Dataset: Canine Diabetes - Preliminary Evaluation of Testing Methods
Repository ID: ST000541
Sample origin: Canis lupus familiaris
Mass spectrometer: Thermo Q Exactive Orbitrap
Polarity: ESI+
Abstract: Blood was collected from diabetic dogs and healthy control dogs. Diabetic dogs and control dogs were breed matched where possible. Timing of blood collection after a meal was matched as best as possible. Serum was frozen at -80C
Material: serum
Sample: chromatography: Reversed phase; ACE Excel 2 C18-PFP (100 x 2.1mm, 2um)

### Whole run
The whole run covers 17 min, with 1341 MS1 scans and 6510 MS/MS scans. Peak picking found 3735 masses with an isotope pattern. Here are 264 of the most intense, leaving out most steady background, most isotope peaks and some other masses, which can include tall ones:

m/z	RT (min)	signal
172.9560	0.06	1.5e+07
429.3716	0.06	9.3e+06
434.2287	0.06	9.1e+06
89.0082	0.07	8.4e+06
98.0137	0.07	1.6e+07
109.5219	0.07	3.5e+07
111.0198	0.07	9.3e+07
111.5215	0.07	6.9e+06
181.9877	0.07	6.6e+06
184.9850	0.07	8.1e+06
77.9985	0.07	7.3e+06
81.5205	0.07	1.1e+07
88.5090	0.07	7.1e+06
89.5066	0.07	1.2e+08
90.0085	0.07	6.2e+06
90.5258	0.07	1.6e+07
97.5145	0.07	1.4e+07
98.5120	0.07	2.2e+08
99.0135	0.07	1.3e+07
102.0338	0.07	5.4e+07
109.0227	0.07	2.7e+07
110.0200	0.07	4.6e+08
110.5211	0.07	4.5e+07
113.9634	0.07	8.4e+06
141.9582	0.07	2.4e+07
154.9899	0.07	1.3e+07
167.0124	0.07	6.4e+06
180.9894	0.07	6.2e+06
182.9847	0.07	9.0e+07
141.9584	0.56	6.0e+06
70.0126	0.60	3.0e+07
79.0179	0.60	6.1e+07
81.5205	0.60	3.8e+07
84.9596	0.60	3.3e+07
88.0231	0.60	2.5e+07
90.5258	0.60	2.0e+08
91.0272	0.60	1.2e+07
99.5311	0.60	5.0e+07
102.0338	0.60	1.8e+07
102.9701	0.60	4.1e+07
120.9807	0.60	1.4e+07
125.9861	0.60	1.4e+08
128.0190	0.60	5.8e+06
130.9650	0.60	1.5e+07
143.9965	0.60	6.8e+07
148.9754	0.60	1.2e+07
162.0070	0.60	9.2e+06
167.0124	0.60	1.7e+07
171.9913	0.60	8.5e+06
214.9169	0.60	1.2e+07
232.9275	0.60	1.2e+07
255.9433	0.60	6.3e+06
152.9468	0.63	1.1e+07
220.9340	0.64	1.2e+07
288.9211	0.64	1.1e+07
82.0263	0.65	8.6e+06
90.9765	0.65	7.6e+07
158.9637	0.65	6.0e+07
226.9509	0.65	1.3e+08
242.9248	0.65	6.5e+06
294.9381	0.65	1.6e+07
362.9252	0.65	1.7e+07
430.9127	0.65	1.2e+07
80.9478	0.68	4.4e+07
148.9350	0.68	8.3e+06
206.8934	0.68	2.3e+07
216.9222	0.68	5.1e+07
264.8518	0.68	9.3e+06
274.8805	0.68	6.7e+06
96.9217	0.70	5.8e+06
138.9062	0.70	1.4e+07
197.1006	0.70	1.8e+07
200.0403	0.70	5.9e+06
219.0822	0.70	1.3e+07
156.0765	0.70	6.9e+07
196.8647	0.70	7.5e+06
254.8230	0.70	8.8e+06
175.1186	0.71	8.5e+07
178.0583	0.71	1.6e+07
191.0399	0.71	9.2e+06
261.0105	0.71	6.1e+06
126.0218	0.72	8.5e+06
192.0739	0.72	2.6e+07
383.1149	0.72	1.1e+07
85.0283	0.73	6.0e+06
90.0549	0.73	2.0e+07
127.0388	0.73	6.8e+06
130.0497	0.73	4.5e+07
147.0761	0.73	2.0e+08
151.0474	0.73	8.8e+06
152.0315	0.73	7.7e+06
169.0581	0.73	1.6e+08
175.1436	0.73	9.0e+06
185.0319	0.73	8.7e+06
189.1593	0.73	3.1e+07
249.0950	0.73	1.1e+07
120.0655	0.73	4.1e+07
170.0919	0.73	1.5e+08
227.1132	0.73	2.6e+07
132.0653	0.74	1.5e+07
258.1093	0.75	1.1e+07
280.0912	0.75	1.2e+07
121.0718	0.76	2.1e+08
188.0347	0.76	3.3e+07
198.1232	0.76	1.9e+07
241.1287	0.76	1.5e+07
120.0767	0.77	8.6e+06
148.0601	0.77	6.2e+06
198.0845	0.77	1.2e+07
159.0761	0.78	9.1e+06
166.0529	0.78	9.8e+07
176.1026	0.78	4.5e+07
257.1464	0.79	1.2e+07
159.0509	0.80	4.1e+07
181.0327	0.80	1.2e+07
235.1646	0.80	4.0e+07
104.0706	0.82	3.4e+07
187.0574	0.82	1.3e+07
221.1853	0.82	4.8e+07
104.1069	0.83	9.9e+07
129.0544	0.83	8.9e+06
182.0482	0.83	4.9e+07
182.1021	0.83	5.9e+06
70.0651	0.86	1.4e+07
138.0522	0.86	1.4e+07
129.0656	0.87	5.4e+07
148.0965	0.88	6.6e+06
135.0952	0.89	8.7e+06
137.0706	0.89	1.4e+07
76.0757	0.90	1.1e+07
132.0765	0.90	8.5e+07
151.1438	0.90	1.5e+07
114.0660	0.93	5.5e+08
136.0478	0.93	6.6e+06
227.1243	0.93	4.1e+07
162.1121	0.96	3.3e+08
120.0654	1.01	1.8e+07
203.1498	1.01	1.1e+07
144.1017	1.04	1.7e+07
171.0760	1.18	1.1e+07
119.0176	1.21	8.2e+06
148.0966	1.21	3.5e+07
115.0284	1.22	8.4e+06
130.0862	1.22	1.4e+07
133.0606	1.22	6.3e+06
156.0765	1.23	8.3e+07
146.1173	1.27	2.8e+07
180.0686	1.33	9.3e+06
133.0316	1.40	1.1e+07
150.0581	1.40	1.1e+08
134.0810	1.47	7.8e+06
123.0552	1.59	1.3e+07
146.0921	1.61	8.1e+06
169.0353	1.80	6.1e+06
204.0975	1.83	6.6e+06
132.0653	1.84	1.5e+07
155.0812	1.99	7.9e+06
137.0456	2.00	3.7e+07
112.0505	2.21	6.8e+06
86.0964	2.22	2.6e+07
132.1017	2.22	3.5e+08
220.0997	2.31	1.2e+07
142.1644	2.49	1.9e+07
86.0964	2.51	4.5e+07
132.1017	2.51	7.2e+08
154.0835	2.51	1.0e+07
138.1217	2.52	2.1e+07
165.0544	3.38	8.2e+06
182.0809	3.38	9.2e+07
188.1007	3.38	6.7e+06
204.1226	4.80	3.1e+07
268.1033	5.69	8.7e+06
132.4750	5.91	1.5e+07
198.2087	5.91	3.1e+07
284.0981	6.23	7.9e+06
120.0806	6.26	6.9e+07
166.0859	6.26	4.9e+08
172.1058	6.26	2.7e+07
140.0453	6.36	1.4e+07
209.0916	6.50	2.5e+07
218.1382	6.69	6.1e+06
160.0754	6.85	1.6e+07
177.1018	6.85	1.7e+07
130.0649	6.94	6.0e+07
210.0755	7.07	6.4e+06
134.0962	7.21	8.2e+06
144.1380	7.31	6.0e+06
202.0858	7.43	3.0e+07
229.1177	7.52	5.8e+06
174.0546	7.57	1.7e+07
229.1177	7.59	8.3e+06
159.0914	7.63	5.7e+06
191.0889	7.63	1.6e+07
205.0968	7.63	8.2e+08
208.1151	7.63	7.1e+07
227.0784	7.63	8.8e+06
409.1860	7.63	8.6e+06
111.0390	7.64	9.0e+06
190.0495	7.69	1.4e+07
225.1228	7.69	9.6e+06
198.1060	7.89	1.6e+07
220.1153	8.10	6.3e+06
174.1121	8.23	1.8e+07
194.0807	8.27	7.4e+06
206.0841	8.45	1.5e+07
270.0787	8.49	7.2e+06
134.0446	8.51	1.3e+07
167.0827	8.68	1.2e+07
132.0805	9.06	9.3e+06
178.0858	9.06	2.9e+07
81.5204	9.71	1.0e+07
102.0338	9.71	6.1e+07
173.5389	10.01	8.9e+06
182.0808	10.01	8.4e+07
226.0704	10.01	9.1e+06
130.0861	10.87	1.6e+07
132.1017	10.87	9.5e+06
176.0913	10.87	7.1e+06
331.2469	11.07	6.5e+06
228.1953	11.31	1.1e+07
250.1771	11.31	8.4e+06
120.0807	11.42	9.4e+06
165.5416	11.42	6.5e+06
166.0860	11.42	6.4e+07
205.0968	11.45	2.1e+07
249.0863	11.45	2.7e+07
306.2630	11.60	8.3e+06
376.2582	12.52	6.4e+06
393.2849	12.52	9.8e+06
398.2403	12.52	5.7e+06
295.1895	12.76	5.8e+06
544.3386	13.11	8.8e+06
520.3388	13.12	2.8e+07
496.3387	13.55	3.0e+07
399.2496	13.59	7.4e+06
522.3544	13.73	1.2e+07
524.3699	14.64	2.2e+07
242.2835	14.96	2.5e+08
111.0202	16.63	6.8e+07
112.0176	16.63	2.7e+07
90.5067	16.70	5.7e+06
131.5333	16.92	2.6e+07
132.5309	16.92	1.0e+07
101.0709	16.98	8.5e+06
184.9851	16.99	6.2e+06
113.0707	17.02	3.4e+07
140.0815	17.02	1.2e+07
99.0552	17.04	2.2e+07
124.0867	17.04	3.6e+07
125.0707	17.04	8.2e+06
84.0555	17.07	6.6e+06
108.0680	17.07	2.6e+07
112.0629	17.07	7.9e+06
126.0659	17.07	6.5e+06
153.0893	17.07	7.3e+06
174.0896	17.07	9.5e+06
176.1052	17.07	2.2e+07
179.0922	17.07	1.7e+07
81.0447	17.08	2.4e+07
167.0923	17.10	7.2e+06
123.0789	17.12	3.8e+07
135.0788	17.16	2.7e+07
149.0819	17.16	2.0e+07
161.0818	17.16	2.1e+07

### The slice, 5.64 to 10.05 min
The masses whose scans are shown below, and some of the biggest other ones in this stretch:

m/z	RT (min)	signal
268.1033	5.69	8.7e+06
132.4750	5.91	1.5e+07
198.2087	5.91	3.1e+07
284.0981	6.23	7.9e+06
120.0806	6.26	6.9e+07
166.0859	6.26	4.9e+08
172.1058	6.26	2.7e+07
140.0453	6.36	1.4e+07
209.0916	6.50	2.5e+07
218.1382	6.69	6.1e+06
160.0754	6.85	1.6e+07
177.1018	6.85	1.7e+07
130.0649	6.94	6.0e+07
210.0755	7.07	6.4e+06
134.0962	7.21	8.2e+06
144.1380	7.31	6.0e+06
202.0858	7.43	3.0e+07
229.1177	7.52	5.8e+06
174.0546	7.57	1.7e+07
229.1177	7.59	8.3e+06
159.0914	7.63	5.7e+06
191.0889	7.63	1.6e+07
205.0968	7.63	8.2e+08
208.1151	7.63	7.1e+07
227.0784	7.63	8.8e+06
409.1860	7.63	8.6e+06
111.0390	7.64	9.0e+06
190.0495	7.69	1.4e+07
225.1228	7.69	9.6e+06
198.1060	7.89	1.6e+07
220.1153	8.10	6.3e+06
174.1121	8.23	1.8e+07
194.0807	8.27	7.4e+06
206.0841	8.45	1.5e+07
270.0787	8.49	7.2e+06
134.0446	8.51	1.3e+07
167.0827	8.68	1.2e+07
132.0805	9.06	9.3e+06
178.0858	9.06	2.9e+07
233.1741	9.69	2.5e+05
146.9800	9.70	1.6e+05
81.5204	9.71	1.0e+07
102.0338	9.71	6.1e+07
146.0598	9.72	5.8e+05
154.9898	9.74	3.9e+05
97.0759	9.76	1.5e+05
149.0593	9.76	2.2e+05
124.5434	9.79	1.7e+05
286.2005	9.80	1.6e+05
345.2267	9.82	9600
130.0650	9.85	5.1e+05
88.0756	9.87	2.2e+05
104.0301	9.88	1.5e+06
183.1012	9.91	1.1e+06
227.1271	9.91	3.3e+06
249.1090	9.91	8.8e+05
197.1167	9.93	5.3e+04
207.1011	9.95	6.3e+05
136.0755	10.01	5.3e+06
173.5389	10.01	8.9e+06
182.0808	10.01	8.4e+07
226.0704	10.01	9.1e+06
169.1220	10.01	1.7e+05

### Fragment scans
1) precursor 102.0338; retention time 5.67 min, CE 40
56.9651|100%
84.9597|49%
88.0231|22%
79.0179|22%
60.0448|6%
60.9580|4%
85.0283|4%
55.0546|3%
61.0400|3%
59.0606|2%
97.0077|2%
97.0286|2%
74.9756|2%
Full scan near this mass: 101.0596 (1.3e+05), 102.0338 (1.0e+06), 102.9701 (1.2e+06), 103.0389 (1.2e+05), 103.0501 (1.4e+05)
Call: No confident match or formula.

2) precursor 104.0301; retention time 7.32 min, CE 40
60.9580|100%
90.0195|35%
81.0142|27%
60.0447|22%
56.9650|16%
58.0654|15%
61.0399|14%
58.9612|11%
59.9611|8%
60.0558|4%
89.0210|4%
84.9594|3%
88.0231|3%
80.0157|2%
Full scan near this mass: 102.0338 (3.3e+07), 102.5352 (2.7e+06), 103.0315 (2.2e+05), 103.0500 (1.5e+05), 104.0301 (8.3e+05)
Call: Not annotated.

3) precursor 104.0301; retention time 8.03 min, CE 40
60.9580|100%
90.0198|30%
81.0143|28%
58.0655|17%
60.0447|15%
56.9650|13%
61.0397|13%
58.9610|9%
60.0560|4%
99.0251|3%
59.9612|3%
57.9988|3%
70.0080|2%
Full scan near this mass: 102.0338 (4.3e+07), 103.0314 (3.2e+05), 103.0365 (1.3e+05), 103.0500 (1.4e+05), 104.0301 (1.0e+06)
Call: No confident match or formula.

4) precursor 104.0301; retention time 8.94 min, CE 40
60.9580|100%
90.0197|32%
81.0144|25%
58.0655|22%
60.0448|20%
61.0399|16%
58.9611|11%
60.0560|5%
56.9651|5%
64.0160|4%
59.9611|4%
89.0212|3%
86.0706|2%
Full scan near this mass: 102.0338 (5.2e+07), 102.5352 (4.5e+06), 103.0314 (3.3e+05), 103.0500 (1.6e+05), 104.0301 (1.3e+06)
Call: Unassigned.

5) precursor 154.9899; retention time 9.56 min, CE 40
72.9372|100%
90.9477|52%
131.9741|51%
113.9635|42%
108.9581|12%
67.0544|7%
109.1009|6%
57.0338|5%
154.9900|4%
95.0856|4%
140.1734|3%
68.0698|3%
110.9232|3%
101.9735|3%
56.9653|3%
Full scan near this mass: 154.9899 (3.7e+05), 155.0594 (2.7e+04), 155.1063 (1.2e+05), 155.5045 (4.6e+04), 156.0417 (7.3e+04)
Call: Likely inorganic or metal-containing ion.

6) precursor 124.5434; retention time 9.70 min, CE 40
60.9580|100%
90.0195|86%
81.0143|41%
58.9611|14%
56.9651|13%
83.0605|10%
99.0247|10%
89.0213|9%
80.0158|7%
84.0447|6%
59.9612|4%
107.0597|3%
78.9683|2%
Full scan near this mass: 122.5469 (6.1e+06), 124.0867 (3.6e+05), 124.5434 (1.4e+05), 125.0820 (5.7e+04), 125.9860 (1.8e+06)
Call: Unassigned. The spectrum may be mixed.

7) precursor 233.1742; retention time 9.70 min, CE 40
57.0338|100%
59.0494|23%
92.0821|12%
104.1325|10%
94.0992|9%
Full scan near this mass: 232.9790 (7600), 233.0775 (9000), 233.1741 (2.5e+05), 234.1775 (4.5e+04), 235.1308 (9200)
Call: Ion formula C12H25O4+; adduct and structure open.
Peak assignments: 59.0494 C3H7O+; 57.0338 C3H5O+
Chance of each structure: 7% Tetrapropylene glycol, CC(O)COC(C)COC(C)COC(C)CO as [M+H-H2O]+; 3% CC=COC(C)COCC(C)OCC(C)O as [M+H]+ (in silico); 90% something else

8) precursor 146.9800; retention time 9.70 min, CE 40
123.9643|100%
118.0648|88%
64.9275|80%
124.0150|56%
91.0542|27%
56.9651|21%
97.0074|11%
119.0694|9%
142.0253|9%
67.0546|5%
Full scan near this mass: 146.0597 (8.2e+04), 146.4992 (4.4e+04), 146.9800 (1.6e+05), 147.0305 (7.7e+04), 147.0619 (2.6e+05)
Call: No confident match or formula. The spectrum may be mixed.

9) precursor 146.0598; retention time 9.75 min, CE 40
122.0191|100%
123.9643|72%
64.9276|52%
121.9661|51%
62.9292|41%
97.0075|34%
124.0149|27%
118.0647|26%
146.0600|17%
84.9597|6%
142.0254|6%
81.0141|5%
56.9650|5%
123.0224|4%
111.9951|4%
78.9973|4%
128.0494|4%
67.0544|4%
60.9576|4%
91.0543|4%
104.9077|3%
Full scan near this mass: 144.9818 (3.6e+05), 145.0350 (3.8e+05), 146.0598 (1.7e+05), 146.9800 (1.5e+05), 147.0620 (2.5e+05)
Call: Losses from the precursor: CO to 118.0647.

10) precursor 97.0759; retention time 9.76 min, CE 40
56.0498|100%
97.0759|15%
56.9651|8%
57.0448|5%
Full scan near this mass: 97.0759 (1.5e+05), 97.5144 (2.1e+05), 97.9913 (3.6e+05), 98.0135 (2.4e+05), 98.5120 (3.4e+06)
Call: Ion formula C5H9N2+; adduct and structure open.
Peak assignments: 97.0759 precursor; 57.0448 C2H5N2+ loss of C3H4; 56.0498 C3H6N+ loss of C2H3N

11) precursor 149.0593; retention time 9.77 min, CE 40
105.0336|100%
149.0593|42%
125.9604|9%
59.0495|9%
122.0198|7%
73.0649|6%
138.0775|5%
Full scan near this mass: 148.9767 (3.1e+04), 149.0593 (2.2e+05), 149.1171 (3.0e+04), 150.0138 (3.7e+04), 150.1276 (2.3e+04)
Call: Ion formula C9H9O2+; adduct and structure open.
Peak assignments: 149.0593 precursor; 105.0336 C7H5O+ loss of C2H4O
Chance of each structure: 22% 2-Hydroxyethyl benzoate, O=C(OCCO)c1ccccc1 as [M+H-H2O]+; 5% Vinyl benzoate, C=COC(=O)c1ccccc1 as [M+H]+; 4% Cinnamic acid, O=C(O)C=Cc1ccccc1 as [M+H]+; 69% something else

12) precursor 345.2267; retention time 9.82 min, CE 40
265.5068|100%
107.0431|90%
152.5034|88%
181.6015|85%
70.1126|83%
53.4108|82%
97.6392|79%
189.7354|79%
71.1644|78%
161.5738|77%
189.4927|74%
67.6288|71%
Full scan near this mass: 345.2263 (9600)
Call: Tentative composition C18H33O6+. A better scan would help confirm this. Some main peaks are unassigned, so the spectrum may be mixed.

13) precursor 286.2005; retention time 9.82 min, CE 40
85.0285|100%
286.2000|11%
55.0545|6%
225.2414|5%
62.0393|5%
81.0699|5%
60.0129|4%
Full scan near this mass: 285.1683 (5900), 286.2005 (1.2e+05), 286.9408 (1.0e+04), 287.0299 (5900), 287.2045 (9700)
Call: Tentative composition C15H28NO4+. Likely class: Fatty Acyls.
Peak assignments: 286.2000 precursor; 85.0285 C4H5O2+; 81.0699 C6H9+; 55.0545 C4H7+

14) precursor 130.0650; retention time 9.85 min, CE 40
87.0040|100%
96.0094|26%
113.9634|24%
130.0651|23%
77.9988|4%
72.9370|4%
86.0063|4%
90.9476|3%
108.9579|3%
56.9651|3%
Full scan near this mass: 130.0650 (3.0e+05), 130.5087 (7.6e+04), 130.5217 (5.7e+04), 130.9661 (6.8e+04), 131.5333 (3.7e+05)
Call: Ion formula C9H8N+; adduct and structure open. May be an in-source fragment. Some main peaks are unassigned, so the spectrum may be mixed.

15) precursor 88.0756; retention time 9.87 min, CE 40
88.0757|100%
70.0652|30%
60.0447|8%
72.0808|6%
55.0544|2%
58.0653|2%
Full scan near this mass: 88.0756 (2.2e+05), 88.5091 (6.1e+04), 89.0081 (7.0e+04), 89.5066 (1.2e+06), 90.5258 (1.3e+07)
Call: C4H10NO+; most likely C4H9NO as [M+H]+. No structure assigned.
Peak assignments: 88.0757 precursor; 70.0652 C4H8N+ loss of H2O; 60.0447 C2H6NO+ loss of C2H4; 58.0653 C3H8N+ loss of CH2O

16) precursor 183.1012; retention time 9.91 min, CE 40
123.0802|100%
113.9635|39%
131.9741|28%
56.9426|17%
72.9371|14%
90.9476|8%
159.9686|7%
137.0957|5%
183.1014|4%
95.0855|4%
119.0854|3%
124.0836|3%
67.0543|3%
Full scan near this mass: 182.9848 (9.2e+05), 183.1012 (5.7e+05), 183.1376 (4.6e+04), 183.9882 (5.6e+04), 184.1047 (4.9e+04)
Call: Ion formula C10H15O3+; adduct and structure open.
Peak assignments: 183.1014 precursor; 137.0957 C9H13O+ loss of CH2O2; 123.0802 C8H11O+ loss of C2H4O2

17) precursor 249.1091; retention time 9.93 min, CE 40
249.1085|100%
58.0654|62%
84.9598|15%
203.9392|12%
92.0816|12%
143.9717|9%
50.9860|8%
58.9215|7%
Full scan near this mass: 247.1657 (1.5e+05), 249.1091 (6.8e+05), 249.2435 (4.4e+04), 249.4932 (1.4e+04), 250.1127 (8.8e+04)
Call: Ion formula C12H18NaO4+; adduct and structure open. Another ion of the same compound would help confirm this. Some main peaks are unassigned, so the spectrum may be mixed.

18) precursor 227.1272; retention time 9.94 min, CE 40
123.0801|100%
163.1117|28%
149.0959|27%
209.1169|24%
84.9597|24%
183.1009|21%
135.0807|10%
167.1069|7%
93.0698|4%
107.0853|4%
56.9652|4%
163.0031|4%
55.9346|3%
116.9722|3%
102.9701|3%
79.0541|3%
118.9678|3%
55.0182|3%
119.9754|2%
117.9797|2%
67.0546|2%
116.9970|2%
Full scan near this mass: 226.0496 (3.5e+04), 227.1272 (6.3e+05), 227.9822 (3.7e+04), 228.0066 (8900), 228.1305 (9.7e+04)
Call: C12H19O4+; most likely C12H18O4 as [M+H]+. No structure assigned.
Peak assignments: 209.1169 C12H17O3+ loss of H2O; 183.1009 C10H15O3+ loss of C2H4O; 167.1069 C10H15O2+ loss of C2H4O2; 163.1117 C11H15O+ loss of CH2O2 + H2O; 149.0959 C10H13O+ loss of C2H6O3; 135.0807 C9H11O+ loss of C3H8O3; 123.0801 C8H11O+; 93.0698 C7H9+
Chance of each structure for C12H18O4 [M+H]+: 10% 12-hydroxyjasmonic acid, O=C(O)CC1CCC(=O)C1CC=CCCO; 3% Cc1c(CCC(=O)O)oc(CC(C)O)c1C (in silico); 87% something else

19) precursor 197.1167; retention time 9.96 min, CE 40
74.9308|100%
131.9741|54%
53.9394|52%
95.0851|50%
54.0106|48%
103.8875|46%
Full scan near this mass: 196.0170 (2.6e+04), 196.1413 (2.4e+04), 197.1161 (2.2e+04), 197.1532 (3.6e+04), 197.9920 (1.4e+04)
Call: Ion formula C11H17O3+; adduct and structure open. Another ion of the same compound would help confirm this. Some main peaks are unassigned, so the spectrum may be mixed. The spectrum may be mixed.

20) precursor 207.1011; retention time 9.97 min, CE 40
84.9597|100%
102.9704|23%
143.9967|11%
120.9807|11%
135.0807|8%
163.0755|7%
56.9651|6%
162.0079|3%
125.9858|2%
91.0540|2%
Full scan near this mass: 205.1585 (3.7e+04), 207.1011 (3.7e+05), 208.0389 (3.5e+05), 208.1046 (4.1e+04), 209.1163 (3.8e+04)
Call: Probably not a sample metabolite as such: calcium adduct ion, CaC6H19N2O3+.

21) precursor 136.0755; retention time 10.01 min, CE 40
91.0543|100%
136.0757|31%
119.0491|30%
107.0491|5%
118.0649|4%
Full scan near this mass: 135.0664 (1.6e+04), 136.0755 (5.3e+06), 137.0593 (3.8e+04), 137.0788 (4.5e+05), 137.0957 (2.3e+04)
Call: Ion formula C8H10NO+; adduct and structure open. May be an in-source fragment.
Peak assignments: 136.0757 precursor; 119.0491 C8H7O+ loss of NH3; 107.0491 C7H7O+ loss of CH3N; 91.0543 C7H7+ loss of CH3NO

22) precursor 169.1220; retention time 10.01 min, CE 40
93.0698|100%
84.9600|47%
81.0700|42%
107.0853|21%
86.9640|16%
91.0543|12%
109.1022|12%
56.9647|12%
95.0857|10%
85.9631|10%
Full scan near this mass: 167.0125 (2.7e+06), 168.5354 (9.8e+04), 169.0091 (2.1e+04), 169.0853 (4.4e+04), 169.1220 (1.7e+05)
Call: Ion formula C10H17O2+; adduct and structure open.
Peak assignments: 107.0853 C8H11+ loss of C2H6O2; 95.0857 C7H11+ loss of C3H6O2; 93.0698 C7H9+ loss of C3H8O2; 91.0543 C7H7+; 81.0700 C6H9+ loss of C4H8O2
Chance of each structure for C10H16O2 [M+H]+: 22% jasmolactone, CC=CCCC1CCCC(=O)O1; 78% something else

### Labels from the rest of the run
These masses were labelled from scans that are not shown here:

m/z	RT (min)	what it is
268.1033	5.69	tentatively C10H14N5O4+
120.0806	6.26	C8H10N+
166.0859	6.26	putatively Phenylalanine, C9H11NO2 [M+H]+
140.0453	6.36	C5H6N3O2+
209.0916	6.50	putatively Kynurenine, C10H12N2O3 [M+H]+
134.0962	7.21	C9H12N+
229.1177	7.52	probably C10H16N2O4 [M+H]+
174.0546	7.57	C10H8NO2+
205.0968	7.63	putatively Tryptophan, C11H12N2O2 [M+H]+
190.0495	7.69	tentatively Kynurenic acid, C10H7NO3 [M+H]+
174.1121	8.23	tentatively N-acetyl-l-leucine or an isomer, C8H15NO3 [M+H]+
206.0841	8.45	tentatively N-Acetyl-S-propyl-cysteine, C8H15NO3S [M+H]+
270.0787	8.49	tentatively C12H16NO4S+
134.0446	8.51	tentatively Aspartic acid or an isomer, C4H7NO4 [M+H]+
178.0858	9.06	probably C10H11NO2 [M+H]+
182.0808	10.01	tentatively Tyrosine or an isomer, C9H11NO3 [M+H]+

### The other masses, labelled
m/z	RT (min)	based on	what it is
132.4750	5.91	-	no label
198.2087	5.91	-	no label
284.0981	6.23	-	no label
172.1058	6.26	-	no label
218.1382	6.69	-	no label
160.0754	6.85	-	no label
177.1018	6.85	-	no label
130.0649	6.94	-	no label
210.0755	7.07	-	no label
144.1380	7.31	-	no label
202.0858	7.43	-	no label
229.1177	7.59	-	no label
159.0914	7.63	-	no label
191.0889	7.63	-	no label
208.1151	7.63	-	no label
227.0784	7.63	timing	probably [M+Na]+ of the molecule that gives 205.0968 (putatively Tryptophan)
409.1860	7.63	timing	probably [2M+H]+ of the molecule that gives 205.0968 (putatively Tryptophan)
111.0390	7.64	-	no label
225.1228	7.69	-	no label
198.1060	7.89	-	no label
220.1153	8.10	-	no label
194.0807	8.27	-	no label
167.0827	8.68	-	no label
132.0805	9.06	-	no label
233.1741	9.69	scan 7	C12H25O4+
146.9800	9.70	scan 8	no label
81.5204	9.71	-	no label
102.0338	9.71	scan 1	no label
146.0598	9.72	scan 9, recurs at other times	no label (perhaps background, or a peak's tail)
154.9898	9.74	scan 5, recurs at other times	probably an inorganic or metal-containing ion (perhaps background, or a peak's tail)
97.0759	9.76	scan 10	C5H9N2+
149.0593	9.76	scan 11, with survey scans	probably an isotope peak of 147.0620, and not the ion that its scan alone suggests
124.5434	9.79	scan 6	no label
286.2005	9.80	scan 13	tentatively C15H28NO4+
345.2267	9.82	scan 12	tentatively C18H33O6+ (the spectrum may be mixed)
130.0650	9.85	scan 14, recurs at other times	probably C9H8N+ (the spectrum may be mixed) (perhaps background, or a peak's tail)
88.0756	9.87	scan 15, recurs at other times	probably C4H9NO [M+H]+ (perhaps background, or a peak's tail)
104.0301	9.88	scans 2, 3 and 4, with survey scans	probably an isotope peak of 102.0338
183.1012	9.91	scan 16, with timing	C10H15O3+, probably an in-source fragment of the molecule that gives 227.1271 (C12H18O4)
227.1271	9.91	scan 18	probably C12H18O4 [M+H]+
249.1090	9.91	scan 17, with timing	probably [M+Na]+ of the molecule that gives 227.1271 (C12H18O4)
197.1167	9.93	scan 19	probably C11H17O3+ (the spectrum may be mixed)
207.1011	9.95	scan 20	probably a calcium adduct ion
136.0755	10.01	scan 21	C8H10NO+
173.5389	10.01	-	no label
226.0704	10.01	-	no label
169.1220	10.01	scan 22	C10H17O2+

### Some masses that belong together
- At 7.63 min, 3 masses probably come from one molecule, putatively Tryptophan (C11H12N2O2): 205.0968 [M+H]+, 227.0784 [M+Na]+ and 409.1860 [2M+H]+.
- At 9.91 min, 3 masses probably come from one molecule, C12H18O4: 227.1271 [M+H]+, 249.1090 [M+Na]+ and 183.1012 fragment.